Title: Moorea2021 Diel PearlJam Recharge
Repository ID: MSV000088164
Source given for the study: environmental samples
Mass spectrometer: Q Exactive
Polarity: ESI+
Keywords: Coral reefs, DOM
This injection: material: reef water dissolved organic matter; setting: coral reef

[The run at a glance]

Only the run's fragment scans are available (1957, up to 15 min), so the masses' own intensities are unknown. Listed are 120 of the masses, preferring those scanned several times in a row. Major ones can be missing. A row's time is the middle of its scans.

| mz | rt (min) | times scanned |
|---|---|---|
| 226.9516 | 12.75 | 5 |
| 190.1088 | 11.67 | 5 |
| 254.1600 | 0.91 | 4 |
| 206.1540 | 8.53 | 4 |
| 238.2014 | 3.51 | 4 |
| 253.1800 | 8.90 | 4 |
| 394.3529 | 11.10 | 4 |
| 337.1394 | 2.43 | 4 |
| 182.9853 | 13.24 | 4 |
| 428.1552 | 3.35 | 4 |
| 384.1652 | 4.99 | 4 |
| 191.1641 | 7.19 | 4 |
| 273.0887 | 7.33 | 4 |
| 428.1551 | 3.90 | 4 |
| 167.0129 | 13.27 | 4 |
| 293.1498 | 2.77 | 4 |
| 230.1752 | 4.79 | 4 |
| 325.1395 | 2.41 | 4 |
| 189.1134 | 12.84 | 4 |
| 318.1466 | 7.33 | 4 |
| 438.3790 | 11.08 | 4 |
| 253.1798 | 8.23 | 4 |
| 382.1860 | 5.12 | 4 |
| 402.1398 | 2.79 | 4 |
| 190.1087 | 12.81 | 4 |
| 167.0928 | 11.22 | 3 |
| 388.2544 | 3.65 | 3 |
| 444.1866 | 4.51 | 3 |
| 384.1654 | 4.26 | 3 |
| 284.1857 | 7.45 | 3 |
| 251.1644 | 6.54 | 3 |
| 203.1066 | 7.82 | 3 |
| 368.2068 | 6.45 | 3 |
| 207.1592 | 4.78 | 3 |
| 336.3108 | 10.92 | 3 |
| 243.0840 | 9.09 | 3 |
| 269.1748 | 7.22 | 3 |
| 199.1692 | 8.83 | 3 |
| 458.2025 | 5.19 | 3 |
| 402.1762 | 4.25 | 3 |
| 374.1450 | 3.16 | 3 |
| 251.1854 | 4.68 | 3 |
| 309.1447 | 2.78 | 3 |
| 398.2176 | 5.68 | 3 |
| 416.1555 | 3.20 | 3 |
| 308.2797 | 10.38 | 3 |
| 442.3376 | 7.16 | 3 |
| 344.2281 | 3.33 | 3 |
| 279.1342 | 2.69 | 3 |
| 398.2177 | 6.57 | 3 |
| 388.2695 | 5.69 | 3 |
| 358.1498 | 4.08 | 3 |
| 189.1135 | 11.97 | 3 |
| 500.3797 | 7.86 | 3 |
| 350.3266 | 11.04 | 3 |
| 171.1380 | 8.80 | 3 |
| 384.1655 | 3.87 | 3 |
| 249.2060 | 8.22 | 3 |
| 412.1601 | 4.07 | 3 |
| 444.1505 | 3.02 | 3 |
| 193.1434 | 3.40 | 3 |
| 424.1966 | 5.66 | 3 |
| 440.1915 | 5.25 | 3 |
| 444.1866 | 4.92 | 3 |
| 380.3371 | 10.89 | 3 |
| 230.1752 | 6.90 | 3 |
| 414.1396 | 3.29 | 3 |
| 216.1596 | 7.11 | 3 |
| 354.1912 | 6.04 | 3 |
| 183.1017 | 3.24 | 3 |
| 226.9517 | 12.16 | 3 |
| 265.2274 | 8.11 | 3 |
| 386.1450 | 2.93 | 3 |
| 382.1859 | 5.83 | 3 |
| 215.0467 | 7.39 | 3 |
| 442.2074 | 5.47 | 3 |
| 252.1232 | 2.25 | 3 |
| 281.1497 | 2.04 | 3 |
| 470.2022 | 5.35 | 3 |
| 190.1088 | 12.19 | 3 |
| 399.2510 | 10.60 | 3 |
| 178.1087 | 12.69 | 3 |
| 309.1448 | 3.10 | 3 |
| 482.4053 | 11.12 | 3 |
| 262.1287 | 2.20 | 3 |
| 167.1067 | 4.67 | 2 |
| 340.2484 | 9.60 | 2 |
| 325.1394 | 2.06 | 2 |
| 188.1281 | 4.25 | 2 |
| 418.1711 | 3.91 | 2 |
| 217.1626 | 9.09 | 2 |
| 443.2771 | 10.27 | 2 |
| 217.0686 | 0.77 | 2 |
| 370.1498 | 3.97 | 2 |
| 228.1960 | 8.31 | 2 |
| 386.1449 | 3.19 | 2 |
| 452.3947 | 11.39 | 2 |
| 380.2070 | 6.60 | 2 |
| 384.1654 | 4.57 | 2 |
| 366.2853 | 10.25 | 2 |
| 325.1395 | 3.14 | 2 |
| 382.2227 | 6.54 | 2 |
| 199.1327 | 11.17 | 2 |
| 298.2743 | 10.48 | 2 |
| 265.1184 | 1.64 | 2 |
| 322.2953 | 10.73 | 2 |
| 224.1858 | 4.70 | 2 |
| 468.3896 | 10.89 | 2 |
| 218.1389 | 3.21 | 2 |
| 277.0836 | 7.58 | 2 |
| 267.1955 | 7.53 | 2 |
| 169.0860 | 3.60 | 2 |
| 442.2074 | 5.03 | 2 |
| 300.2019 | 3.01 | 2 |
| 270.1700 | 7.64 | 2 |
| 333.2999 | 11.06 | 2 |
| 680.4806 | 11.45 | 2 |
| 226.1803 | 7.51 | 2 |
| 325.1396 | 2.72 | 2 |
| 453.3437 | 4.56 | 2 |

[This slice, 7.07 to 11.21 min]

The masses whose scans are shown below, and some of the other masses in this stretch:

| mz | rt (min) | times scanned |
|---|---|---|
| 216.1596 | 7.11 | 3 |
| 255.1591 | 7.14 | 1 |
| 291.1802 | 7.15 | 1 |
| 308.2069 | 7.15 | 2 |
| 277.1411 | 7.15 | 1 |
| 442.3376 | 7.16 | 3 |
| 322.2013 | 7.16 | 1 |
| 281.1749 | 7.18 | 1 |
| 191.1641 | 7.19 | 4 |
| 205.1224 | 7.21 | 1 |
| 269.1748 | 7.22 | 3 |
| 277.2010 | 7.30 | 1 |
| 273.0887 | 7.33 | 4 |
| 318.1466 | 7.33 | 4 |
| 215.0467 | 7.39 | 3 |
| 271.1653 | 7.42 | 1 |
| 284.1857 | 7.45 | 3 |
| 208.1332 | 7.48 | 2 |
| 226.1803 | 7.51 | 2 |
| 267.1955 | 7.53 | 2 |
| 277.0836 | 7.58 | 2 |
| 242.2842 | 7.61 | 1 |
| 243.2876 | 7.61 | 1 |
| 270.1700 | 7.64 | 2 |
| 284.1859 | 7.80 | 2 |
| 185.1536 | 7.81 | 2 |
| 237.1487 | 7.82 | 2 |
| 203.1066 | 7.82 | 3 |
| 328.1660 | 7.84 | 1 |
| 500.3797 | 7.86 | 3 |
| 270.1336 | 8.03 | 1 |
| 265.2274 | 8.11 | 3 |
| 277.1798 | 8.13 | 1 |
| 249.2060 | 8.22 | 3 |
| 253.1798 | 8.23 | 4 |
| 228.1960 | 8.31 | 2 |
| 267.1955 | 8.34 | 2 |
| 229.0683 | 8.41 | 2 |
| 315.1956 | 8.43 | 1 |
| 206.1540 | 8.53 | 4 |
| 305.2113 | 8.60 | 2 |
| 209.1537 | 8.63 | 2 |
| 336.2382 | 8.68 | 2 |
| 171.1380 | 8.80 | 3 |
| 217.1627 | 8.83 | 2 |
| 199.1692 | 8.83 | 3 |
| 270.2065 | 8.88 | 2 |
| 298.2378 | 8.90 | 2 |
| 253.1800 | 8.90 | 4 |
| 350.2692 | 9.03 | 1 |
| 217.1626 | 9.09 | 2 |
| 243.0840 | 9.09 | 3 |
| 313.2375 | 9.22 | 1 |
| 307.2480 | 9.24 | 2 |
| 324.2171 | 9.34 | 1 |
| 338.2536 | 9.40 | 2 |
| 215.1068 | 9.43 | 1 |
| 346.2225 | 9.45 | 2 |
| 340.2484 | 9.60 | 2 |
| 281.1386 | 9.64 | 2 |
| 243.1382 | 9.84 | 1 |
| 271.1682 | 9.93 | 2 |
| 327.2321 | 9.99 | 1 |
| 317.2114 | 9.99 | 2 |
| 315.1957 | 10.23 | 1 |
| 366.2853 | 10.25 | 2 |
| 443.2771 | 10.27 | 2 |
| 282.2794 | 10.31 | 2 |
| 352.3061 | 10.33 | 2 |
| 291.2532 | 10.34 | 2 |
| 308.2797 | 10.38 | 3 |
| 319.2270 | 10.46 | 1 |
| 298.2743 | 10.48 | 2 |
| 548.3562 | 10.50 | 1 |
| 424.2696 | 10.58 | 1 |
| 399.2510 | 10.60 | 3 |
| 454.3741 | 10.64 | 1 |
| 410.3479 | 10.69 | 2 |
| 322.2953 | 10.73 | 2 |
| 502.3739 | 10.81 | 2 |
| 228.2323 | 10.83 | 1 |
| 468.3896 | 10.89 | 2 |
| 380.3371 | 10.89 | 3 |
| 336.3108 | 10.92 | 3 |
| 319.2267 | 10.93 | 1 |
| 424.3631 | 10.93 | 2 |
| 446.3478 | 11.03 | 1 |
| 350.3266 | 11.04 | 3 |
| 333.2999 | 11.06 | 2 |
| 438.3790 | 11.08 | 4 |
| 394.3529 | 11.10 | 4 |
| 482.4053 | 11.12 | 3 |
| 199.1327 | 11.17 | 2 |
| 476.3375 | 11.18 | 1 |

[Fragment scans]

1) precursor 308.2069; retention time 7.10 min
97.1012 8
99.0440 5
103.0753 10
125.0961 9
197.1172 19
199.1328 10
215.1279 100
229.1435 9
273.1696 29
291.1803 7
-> Likely formula C14H26O6 ([M+NH4]+, ion C14H30NO6+). Likely class: Hydroxy acids and derivatives.
Chance of each structure for C14H26O6 [M+NH4]+:
  COCCOCCOC(=O)CCCCCCCC(=O)O (in silico): 0.13
  something else: 0.87
Peak assignments:
  m/z 291.1803 C14H27O6+ (loss of NH3)
  m/z 273.1696 C14H25O5+ (loss of H2O + NH3)
  m/z 229.1435 C12H21O4+
  m/z 215.1279 C11H19O4+
  m/z 199.1328 C11H19O3+
  m/z 197.1172 C11H17O3+
  m/z 125.0961 C8H13O+
  m/z 103.0753 C5H11O2+
  m/z 99.0440 C5H7O2+
  m/z 97.1012 C7H13+

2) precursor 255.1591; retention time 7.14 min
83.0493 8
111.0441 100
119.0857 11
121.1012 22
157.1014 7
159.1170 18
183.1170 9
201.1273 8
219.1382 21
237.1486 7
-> Likely formula C14H22O4 ([M+H]+, ion C14H23O4+).
Peak assignments:
  m/z 237.1486 C14H21O3+ (loss of H2O)
  m/z 219.1382 C14H19O2+ (loss of 2 H2O)
  m/z 201.1273 C14H17O+ (loss of 3 H2O)
  m/z 183.1170 C14H15+
  m/z 159.1170 C12H15+
  m/z 157.1014 C12H13+
  m/z 121.1012 C9H13+
  m/z 119.0857 C9H11+
  m/z 111.0441 C6H7O2+
  m/z 83.0493 C5H7O+

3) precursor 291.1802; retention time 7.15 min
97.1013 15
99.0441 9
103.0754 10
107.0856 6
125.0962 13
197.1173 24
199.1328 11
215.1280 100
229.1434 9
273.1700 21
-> Appears at about the same time as scan 1, and the two masses fit one molecule, C14H26O6, as [M+NH4]+ there and [M+H]+ here. So this ion is probably C14H27O6+.
Chance of each structure for C14H26O6 [M+H]+:
  O=C(CCCCCCCC(=O)OCCCO)OCCO (in silico): 0.10
  COCCOCCOC(=O)CCCCCCCC(=O)O (in silico): 0.05
  something else: 0.85
Peak assignments:
  m/z 273.1700 C14H25O5+ (loss of H2O)
  m/z 229.1434 C12H21O4+ (loss of C2H6O2)
  m/z 215.1280 C11H19O4+ (loss of C3H8O2)
  m/z 199.1328 C11H19O3+ (loss of C3H8O3)
  m/z 197.1173 C11H17O3+
  m/z 125.0962 C8H13O+
  m/z 107.0856 C8H11+
  m/z 103.0754 C5H11O2+
  m/z 99.0441 C5H7O2+
  m/z 97.1013 C7H13+

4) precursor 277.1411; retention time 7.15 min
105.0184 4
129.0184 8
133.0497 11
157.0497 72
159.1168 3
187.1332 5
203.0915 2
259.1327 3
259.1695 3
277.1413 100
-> Appears at about the same time as scan 2, and the two masses fit one molecule, C14H22O4, as [M+H]+ there and [M+Na]+ here. The ion is then C14H22NaO4+.
Peak assignments:
  m/z 277.1413 precursor
  m/z 187.1332 C10H19O3+ (loss of C4H3NaO)
  m/z 159.1168 C12H15+
  m/z 157.0497 C7H9O4+
  m/z 133.0497 C5H9O4+
  m/z 129.0184 C5H5O4+
  m/z 105.0184 C3H5O4+

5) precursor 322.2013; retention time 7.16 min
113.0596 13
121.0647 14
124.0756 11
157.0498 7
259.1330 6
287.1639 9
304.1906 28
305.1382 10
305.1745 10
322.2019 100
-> The ion is C18H28NO4+.
Peak assignments:
  m/z 322.2019 precursor
  m/z 305.1745 C18H25O4+ (loss of NH3)
  m/z 304.1906 C18H26NO3+ (loss of H2O)
  m/z 287.1639 C18H23O3+ (loss of H2O + NH3)
  m/z 259.1330 C16H19O3+
  m/z 157.0498 C7H9O4+
  m/z 124.0756 C7H10NO+
  m/z 121.0647 C8H9O+
  m/z 113.0596 C6H9O2+

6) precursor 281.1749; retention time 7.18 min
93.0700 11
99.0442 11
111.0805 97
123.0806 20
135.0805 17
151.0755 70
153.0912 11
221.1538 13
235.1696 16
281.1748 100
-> The ion is C16H25O4+.
Peak assignments:
  m/z 281.1748 precursor
  m/z 235.1696 C15H23O2+ (loss of CH2O2)
  m/z 221.1538 C14H21O2+ (loss of C2H4O2)
  m/z 153.0912 C9H13O2+
  m/z 151.0755 C9H11O2+
  m/z 135.0805 C9H11O+
  m/z 123.0806 C8H11O+
  m/z 111.0805 C7H11O+
  m/z 99.0442 C5H7O2+
  m/z 93.0700 C7H9+

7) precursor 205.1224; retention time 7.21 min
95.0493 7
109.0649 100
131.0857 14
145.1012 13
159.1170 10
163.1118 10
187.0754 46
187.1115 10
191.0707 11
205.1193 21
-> The ion is C13H17O2+.
Peak assignments:
  m/z 187.1115 C13H15O+ (loss of H2O)
  m/z 163.1118 C11H15O+ (loss of C2H2O)
  m/z 159.1170 C12H15+ (loss of CH2O2)
  m/z 145.1012 C11H13+ (loss of C2H4O2)
  m/z 131.0857 C10H11+ (loss of C3H6O2)
  m/z 109.0649 C7H9O+ (loss of C6H8O)
  m/z 95.0493 C6H7O+

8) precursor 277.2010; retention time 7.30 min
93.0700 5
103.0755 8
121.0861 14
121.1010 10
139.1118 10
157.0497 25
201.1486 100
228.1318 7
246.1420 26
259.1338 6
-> Likely formula C14H28O5 ([M+H]+, ion C14H29O5+).
Chance of each structure for C14H28O5 [M+H]+:
  COCCOCCOC(=O)CCCCCCCCO (in silico): 0.13
  something else: 0.87
Peak assignments:
  m/z 201.1486 C11H21O3+ (loss of C3H8O2)
  m/z 139.1118 C9H15O+
  m/z 121.1010 C9H13+
  m/z 121.0861 C5H13O3+
  m/z 103.0755 C5H11O2+
  m/z 93.0700 C7H9+

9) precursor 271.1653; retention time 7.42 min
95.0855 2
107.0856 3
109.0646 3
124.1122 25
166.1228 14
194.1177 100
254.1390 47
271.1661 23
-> Likely formula C13H19NO4 ([M+NH4]+, ion C13H23N2O4+).
Peak assignments:
  m/z 271.1661 precursor
  m/z 254.1390 C13H20NO4+ (loss of NH3)
  m/z 194.1177 C11H16NO2+ (loss of C2H7NO2)
  m/z 166.1228 C10H16NO+
  m/z 124.1122 C8H14N+

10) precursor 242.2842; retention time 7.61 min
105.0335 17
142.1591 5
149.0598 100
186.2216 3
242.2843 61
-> Ion formula probably C16H36N+. This spectrum alone may not be enough to confirm it. Much of the strong signal is not assigned to this ion.

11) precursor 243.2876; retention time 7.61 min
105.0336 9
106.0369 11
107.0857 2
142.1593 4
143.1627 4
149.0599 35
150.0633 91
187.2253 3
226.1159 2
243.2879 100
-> Ion formula probably C16H36N+. The selected precursor is its M+1 isotope peak.

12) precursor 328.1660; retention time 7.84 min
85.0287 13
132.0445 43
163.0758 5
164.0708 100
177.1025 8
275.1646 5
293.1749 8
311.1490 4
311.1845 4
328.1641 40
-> Tentative formulas, best first: C18H22N3O3+ 0.66. If right, neutral C18H21N3O3, [M+H]+. If C18H22N3O3+: assigned ions: 177.1025 C10H13N2O+, 164.0708 C9H10NO2+, 163.0758 C10H11O2+, 132.0445 C8H6NO+, 85.0287 C4H5O2+.

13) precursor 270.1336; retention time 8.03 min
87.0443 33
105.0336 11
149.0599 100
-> Likely formula C13H16O5 ([M+NH4]+, ion C13H20NO5+). Likely class: Benzene and substituted derivatives.
Peak assignments:
  m/z 149.0599 C9H9O2+
  m/z 105.0336 C7H5O+
  m/z 87.0443 C4H7O2+

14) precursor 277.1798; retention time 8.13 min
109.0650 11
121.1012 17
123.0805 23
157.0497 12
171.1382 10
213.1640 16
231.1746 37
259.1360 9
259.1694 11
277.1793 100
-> Tentatively 13-Keto-8(14)-Podocarpen-18-oic acid, CC1(C(=O)O)CCCC2(C)C3CCC(=O)C=C3CCC12 (C17H24O3, [M+H]+).
Chance of each structure for C17H24O3 [M+H]+:
  13-Keto-8(14)-Podocarpen-18-oic acid, CC1(C(=O)O)CCCC2(C)C3CCC(=O)C=C3CCC12: 0.58
  CC1(C(=O)O)CCC2C(CCC3=CC(=O)CCC32C)C1: 0.04
  CC(C)=C1CC(C)(C(=O)O)C23CCCC12CC(=O)CC3: 0.03
  something else: 0.35
Peak assignments:
  m/z 277.1793 precursor
  m/z 259.1694 C17H23O2+ (loss of H2O)
  m/z 231.1746 C16H23O+ (loss of CH2O2)
  m/z 213.1640 C16H21+ (loss of CH2O2 + H2O)
  m/z 171.1382 C10H19O2+
  m/z 123.0805 C8H11O+
  m/z 121.1012 C9H13+
  m/z 109.0650 C7H9O+

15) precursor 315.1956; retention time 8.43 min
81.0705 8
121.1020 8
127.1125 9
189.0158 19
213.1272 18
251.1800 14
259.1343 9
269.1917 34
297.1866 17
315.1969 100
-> The ion is C20H27O3+. Likely class: Prenol lipids.
Peak assignments:
  m/z 315.1969 precursor
  m/z 251.1800 C19H23+ (loss of CH2O2 + H2O)
  m/z 213.1272 C15H17O+
  m/z 127.1125 C8H15O+
  m/z 121.1020 C9H13+
  m/z 81.0705 C6H9+

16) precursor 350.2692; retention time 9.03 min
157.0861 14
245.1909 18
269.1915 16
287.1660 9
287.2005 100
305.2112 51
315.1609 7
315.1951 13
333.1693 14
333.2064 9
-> The ion is C21H36NO3+.
Peak assignments:
  m/z 305.2112 C19H29O3+ (loss of C2H7N)
  m/z 287.2005 C19H27O2+
  m/z 245.1909 C17H25O+
  m/z 157.0861 C8H13O3+

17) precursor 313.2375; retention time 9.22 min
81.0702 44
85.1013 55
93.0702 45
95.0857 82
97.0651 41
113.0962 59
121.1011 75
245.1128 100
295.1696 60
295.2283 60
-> The ion is C18H33O4+.
Peak assignments:
  m/z 121.1011 C9H13+
  m/z 113.0962 C7H13O+
  m/z 97.0651 C6H9O+
  m/z 95.0857 C7H11+
  m/z 93.0702 C7H9+
  m/z 85.1013 C6H13+
  m/z 81.0702 C6H9+

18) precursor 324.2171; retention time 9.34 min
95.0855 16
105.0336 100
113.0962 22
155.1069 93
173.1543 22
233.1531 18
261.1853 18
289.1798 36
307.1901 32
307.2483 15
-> The ion is C18H30NO4+.
Peak assignments:
  m/z 307.1901 C18H27O4+ (loss of NH3)
  m/z 289.1798 C18H25O3+ (loss of H2O + NH3)
  m/z 261.1853 C17H25O2+ (loss of CH5NO2)
  m/z 233.1531 C15H21O2+ (loss of C3H9NO2)
  m/z 173.1543 C10H21O2+
  m/z 155.1069 C9H15O2+
  m/z 113.0962 C7H13O+
  m/z 105.0336 C7H5O+
  m/z 95.0855 C7H11+

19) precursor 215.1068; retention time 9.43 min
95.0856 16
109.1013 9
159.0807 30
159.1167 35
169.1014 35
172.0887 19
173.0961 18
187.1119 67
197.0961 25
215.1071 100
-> The ion is C14H15O2+.
Peak assignments:
  m/z 215.1071 precursor
  m/z 197.0961 C14H13O+ (loss of H2O)
  m/z 187.1119 C13H15O+ (loss of CO)
  m/z 173.0961 C12H13O+ (loss of C2H2O)
  m/z 172.0887 C12H12O+•
  m/z 169.1014 C13H13+ (loss of CH2O2)
  m/z 159.1167 C12H15+ (loss of C2O2)
  m/z 159.0807 C11H11O+ (loss of C3H4O)
  m/z 95.0856 C7H11+

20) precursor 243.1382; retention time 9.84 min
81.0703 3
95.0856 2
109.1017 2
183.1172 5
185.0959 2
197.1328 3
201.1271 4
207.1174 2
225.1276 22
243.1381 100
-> The ion is C16H19O2+.
Peak assignments:
  m/z 243.1381 precursor
  m/z 225.1276 C16H17O+ (loss of H2O)
  m/z 207.1174 C16H15+ (loss of 2 H2O)
  m/z 201.1271 C14H17O+ (loss of C2H2O)
  m/z 197.1328 C15H17+ (loss of CH2O2)
  m/z 185.0959 C13H13O+ (loss of C3H6O)
  m/z 183.1172 C14H15+ (loss of C2H4O2)
  m/z 109.1017 C8H13+
  m/z 95.0856 C7H11+
  m/z 81.0703 C6H9+

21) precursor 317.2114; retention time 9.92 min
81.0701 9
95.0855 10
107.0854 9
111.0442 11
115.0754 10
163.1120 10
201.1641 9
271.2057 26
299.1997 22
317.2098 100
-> The ion is C20H29O3+.
Peak assignments:
  m/z 317.2098 precursor
  m/z 271.2057 C19H27O+ (loss of CH2O2)
  m/z 201.1641 C15H21+
  m/z 163.1120 C11H15O+
  m/z 115.0754 C6H11O2+
  m/z 111.0442 C6H7O2+
  m/z 107.0854 C8H11+
  m/z 95.0855 C7H11+
  m/z 81.0701 C6H9+

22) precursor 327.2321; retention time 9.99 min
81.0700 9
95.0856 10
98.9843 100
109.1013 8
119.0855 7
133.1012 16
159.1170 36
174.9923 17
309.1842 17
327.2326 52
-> The ion is C22H31O2+.

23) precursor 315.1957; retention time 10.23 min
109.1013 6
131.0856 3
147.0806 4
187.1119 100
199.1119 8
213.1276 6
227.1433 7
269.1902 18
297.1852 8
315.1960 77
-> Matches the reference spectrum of 1,4a-dimethyl-9-oxo-7-propan-2-yl-3,4,10,10a-tetrahydro-2H-phenanthrene-1-carboxylic acid. Formula C20H26O3, ion [M+H]+, structure CC(C)c1ccc2c(c1)C(=O)CC1C(C)(C(=O)O)CCCC21C. Class: Lipids and lipid-like molecules / Prenol lipids.
Peak assignments:
  m/z 315.1960 precursor
  m/z 269.1902 C19H25O+ (loss of CH2O2)
  m/z 227.1433 C16H19O+ (loss of C4H8O2)
  m/z 213.1276 C15H17O+
  m/z 199.1119 C14H15O+
  m/z 187.1119 C13H15O+
  m/z 147.0806 C10H11O+
  m/z 131.0856 C10H11+

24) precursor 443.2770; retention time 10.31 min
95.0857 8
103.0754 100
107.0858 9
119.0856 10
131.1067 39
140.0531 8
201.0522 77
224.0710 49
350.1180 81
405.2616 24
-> The ion is C25H40NaO5+. This ion alone may not settle the call.
Peak assignments:
  m/z 405.2616 C22H38NaO5+ (loss of C3H2)
  m/z 201.0522 C10H10NaO3+
  m/z 131.1067 C7H15O2+
  m/z 119.0856 C9H11+
  m/z 107.0858 C8H11+
  m/z 103.0754 C5H11O2+
  m/z 95.0857 C7H11+

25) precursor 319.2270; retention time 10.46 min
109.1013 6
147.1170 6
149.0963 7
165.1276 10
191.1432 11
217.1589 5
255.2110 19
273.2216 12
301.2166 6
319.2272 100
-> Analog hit: 7-hydroxy-1,4a-dimethyl-9-oxo-7-propan-2-yl-2,3,4,4b,5,6,10,10a-octahydrophenanthrene-1-carboxylic acid | CC(C)C1(O)C=C2C(=O)CC3C(C)(C(=O)O)CCCC3(C)C2CC1 | [M+H-H2O]+ | delta +2.0157 | +H2. That gives C20H31O3+. Suggests two more hydrogens (a reduced form). Treat the relationship as a lead only.
Peak assignments:
  m/z 319.2272 precursor
  m/z 301.2166 C20H29O2+ (loss of H2O)
  m/z 273.2216 C19H29O+ (loss of CH2O2)
  m/z 255.2110 C19H27+ (loss of CH2O2 + H2O)
  m/z 217.1589 C15H21O+
  m/z 191.1432 C13H19O+
  m/z 165.1276 C11H17O+
  m/z 149.0963 C10H13O+
  m/z 147.1170 C11H15+
  m/z 109.1013 C8H13+

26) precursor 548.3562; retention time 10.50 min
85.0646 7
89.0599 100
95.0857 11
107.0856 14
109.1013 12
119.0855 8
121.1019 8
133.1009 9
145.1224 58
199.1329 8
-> Ion formula probably C24H55NO10P+. This ion alone may not settle the call.
Peak assignments:
  m/z 199.1329 C11H19O3+
  m/z 145.1224 C8H17O2+
  m/z 133.1009 C10H13+
  m/z 121.1019 C9H13+
  m/z 119.0855 C9H11+
  m/z 109.1013 C8H13+
  m/z 107.0856 C8H11+
  m/z 95.0857 C7H11+
  m/z 89.0599 C4H9O2+
  m/z 85.0646 C5H9O+

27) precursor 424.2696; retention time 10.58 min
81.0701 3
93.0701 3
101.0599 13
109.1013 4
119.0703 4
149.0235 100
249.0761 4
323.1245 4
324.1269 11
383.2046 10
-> Likely formula C23H34O6 ([M+NH4]+, ion C23H38NO6+).
Peak assignments:
  m/z 149.0235 C8H5O3+
  m/z 119.0703 C5H11O3+
  m/z 101.0599 C5H9O2+

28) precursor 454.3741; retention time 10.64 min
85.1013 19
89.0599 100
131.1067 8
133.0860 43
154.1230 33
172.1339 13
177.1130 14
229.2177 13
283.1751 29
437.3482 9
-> The ion is C23H52NO7+.
Peak assignments:
  m/z 437.3482 C23H49O7+ (loss of NH3)
  m/z 283.1751 C12H27O7+
  m/z 177.1130 C8H17O4+
  m/z 172.1339 C9H18NO2+
  m/z 154.1230 C9H16NO+
  m/z 133.0860 C6H13O3+
  m/z 131.1067 C7H15O2+
  m/z 89.0599 C4H9O2+
  m/z 85.1013 C6H13+

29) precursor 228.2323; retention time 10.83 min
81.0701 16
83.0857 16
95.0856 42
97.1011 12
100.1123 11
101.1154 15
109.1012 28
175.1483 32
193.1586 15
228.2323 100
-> Likely formula C14H29NO ([M+H]+, ion C14H30NO+).
Chance of each structure for C14H29NO [M+H]+:
  2-aminotetradec-3-en-1-ol, CCCCCCCCCCC=CC(N)CO: 0.26
  something else: 0.74
Peak assignments:
  m/z 228.2323 precursor
  m/z 109.1012 C8H13+
  m/z 100.1123 C6H14N+
  m/z 97.1011 C7H13+
  m/z 95.0856 C7H11+
  m/z 83.0857 C6H11+
  m/z 81.0701 C6H9+

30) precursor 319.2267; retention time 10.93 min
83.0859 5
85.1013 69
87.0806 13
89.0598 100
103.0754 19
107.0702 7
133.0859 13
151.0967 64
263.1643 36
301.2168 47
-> Likely formula C20H30O3 ([M+H]+, ion C20H31O3+).
Peak assignments:
  m/z 301.2168 C20H29O2+ (loss of H2O)
  m/z 263.1643 C16H23O3+ (loss of C4H8)
  m/z 107.0702 C4H11O3+
  m/z 103.0754 C5H11O2+
  m/z 87.0806 C5H11O+
  m/z 85.1013 C6H13+
  m/z 83.0859 C6H11+

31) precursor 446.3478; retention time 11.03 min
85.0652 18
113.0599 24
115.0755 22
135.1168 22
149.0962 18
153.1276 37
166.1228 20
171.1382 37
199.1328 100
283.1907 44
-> Likely formula C24H44O6 ([M+NH4]+, ion C24H48NO6+).
Peak assignments:
  m/z 199.1328 C11H19O3+
  m/z 171.1382 C10H19O2+
  m/z 166.1228 C10H16NO+
  m/z 153.1276 C10H17O+
  m/z 149.0962 C10H13O+
  m/z 135.1168 C10H15+
  m/z 115.0755 C6H11O2+
  m/z 113.0599 C6H9O2+
  m/z 85.0652 C5H9O+

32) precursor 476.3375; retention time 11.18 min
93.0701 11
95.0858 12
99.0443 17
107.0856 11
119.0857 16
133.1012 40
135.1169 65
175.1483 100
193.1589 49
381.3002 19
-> Ion formula probably C28H46NO5+.
Peak assignments:
  m/z 381.3002 C23H41O4+ (loss of C5H5NO)
  m/z 193.1589 C13H21O+
  m/z 175.1483 C13H19+
  m/z 135.1169 C10H15+
  m/z 133.1012 C10H13+
  m/z 119.0857 C9H11+
  m/z 107.0856 C8H11+
  m/z 99.0443 C5H7O2+
  m/z 95.0858 C7H11+
  m/z 93.0701 C7H9+

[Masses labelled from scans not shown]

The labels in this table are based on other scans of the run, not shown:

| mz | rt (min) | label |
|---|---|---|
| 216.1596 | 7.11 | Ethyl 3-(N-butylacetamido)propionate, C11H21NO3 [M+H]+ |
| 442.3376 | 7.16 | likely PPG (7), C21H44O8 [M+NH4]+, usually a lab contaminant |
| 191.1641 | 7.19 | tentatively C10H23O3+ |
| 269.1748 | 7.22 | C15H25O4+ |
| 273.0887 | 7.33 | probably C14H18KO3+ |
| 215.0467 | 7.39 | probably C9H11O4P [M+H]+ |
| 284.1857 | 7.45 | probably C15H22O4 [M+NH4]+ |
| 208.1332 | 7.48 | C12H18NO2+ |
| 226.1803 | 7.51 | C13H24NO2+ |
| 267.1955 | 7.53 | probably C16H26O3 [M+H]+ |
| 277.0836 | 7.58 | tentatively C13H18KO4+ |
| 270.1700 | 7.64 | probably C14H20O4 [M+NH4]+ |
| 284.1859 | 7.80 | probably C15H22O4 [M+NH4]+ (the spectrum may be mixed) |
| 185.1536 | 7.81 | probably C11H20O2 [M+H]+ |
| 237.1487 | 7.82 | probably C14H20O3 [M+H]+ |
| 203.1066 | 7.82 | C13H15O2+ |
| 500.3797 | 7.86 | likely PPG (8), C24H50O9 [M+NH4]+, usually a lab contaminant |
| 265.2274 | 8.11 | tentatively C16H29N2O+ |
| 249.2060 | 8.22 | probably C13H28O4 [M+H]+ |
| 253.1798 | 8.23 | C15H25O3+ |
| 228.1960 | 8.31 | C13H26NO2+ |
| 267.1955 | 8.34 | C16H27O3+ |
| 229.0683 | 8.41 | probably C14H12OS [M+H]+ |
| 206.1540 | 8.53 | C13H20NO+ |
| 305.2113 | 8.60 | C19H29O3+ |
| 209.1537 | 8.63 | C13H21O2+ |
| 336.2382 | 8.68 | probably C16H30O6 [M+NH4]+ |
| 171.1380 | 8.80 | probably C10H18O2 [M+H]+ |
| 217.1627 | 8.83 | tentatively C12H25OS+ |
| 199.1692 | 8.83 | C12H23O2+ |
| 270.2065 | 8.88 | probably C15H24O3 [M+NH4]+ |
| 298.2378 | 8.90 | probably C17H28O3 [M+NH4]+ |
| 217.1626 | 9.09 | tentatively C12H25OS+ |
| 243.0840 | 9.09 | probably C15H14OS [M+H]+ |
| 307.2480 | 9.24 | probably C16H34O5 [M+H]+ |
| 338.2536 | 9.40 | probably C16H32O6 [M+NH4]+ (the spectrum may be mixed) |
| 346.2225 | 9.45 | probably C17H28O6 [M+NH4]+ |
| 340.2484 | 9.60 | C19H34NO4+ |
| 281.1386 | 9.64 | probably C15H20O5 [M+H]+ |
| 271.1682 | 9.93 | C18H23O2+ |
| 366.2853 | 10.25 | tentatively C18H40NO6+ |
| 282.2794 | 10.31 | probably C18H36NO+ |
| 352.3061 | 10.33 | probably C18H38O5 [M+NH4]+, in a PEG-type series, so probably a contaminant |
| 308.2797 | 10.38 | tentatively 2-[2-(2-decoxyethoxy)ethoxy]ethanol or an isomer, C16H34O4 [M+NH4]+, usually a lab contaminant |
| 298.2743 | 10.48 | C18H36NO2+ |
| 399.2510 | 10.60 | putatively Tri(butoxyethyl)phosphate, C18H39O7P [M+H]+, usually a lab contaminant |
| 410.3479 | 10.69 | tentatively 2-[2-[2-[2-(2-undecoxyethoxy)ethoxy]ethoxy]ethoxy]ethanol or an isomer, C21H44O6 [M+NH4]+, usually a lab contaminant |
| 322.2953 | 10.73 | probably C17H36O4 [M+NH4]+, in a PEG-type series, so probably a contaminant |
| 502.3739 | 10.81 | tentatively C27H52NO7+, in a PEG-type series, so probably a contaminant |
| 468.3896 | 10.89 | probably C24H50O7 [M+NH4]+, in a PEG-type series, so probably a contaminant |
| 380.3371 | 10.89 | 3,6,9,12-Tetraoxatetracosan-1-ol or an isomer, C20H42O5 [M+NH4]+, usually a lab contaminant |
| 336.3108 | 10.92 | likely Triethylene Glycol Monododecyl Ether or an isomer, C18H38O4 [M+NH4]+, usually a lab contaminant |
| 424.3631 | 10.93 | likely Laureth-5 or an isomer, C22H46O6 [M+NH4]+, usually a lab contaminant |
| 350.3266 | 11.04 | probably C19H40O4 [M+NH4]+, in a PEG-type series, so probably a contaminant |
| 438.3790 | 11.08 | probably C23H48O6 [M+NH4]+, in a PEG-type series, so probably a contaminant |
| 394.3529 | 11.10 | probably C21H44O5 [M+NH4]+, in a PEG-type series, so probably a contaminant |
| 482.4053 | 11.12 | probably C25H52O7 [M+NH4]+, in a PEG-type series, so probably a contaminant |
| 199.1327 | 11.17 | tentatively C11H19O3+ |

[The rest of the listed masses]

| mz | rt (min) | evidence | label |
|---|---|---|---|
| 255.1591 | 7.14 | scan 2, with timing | probably [M+H]+ of the molecule that gives 277.1411 (C14H22O4) |
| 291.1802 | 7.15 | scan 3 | probably C14H26O6 [M+H]+ |
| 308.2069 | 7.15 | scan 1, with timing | probably [M+NH4]+ of the molecule that gives 291.1802 (C14H26O6) |
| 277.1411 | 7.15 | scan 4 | probably C14H22O4 [M+Na]+ |
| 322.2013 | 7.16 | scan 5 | C18H28NO4+ |
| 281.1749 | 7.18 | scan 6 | C16H25O4+ |
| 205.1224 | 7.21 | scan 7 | C13H17O2+ |
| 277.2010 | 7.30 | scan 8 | probably C14H28O5 [M+H]+ |
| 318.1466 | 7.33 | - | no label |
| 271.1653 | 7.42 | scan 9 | probably C13H19NO4 [M+NH4]+ |
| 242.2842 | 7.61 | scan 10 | tentatively C16H36N+ (the spectrum may be mixed) |
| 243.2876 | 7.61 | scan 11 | perhaps an isotope peak of C16H36N+ |
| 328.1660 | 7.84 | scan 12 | no label |
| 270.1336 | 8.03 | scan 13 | probably C13H16O5 [M+NH4]+ |
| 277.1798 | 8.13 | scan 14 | tentatively 13-Keto-8(14)-Podocarpen-18-oic acid, C17H24O3 [M+H]+ |
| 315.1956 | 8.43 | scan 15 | C20H27O3+ |
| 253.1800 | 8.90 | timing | probably [M+H]+ of the molecule that gives 270.2065 (C15H24O3) |
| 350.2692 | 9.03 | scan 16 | C21H36NO3+ |
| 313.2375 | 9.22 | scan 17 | C18H33O4+ |
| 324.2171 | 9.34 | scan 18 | C18H30NO4+ |
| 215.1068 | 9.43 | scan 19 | C14H15O2+ |
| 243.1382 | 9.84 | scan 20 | C16H19O2+ |
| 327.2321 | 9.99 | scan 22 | probably C22H31O2+ |
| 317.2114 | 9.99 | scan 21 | C20H29O3+ |
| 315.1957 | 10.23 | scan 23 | putatively 1,4a-dimethyl-9-oxo-7-propan-2-yl-3,4,10,10a-tetrahydro-2H-phenanthrene-1-carboxylic acid, C20H26O3 [M+H]+ |
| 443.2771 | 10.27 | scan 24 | probably C25H40NaO5+ |
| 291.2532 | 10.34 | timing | probably [M+H]+ of the molecule that gives 308.2797 (tentatively 2-[2-(2-decoxyethoxy)ethoxy]ethanol or an isomer), usually a lab contaminant |
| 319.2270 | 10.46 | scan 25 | C20H31O3+ |
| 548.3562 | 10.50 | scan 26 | tentatively C24H55NO10P+ |
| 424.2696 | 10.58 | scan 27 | probably C23H34O6 [M+NH4]+ |
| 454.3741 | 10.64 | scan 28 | C23H52NO7+, in a PEG-type series, so probably a contaminant |
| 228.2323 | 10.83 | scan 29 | probably C14H29NO [M+H]+ |
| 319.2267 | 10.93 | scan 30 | probably C20H30O3 [M+H]+ |
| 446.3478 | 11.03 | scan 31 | probably C24H44O6 [M+NH4]+ |
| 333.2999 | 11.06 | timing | probably [M+H]+ of the molecule that gives 350.3266 (C19H40O4), in a PEG-type series, so probably a contaminant |
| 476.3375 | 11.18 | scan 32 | tentatively C28H46NO5+ |

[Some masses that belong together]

- At 7.15 min, 2 masses probably come from one molecule, C14H26O6: 291.1802 [M+H]+ and 308.2069 [M+NH4]+.
- At 7.15 min, 2 masses probably come from one molecule, C14H22O4: 277.1411 [M+Na]+ and 255.1591 [M+H]+.
- At 8.88 min, 2 masses probably come from one molecule, C15H24O3: 270.2065 [M+NH4]+ and 253.1800 [M+H]+.
- At 10.38 min, 2 masses probably come from one molecule, tentatively 2-[2-(2-decoxyethoxy)ethoxy]ethanol or an isomer (C16H34O4), usually a lab contaminant: 308.2797 [M+NH4]+ and 291.2532 [M+H]+.
- At 11.04 min, 2 masses probably come from one molecule, C19H40O4, in a PEG-type series, so probably a contaminant: 350.3266 [M+NH4]+ and 333.2999 [M+H]+.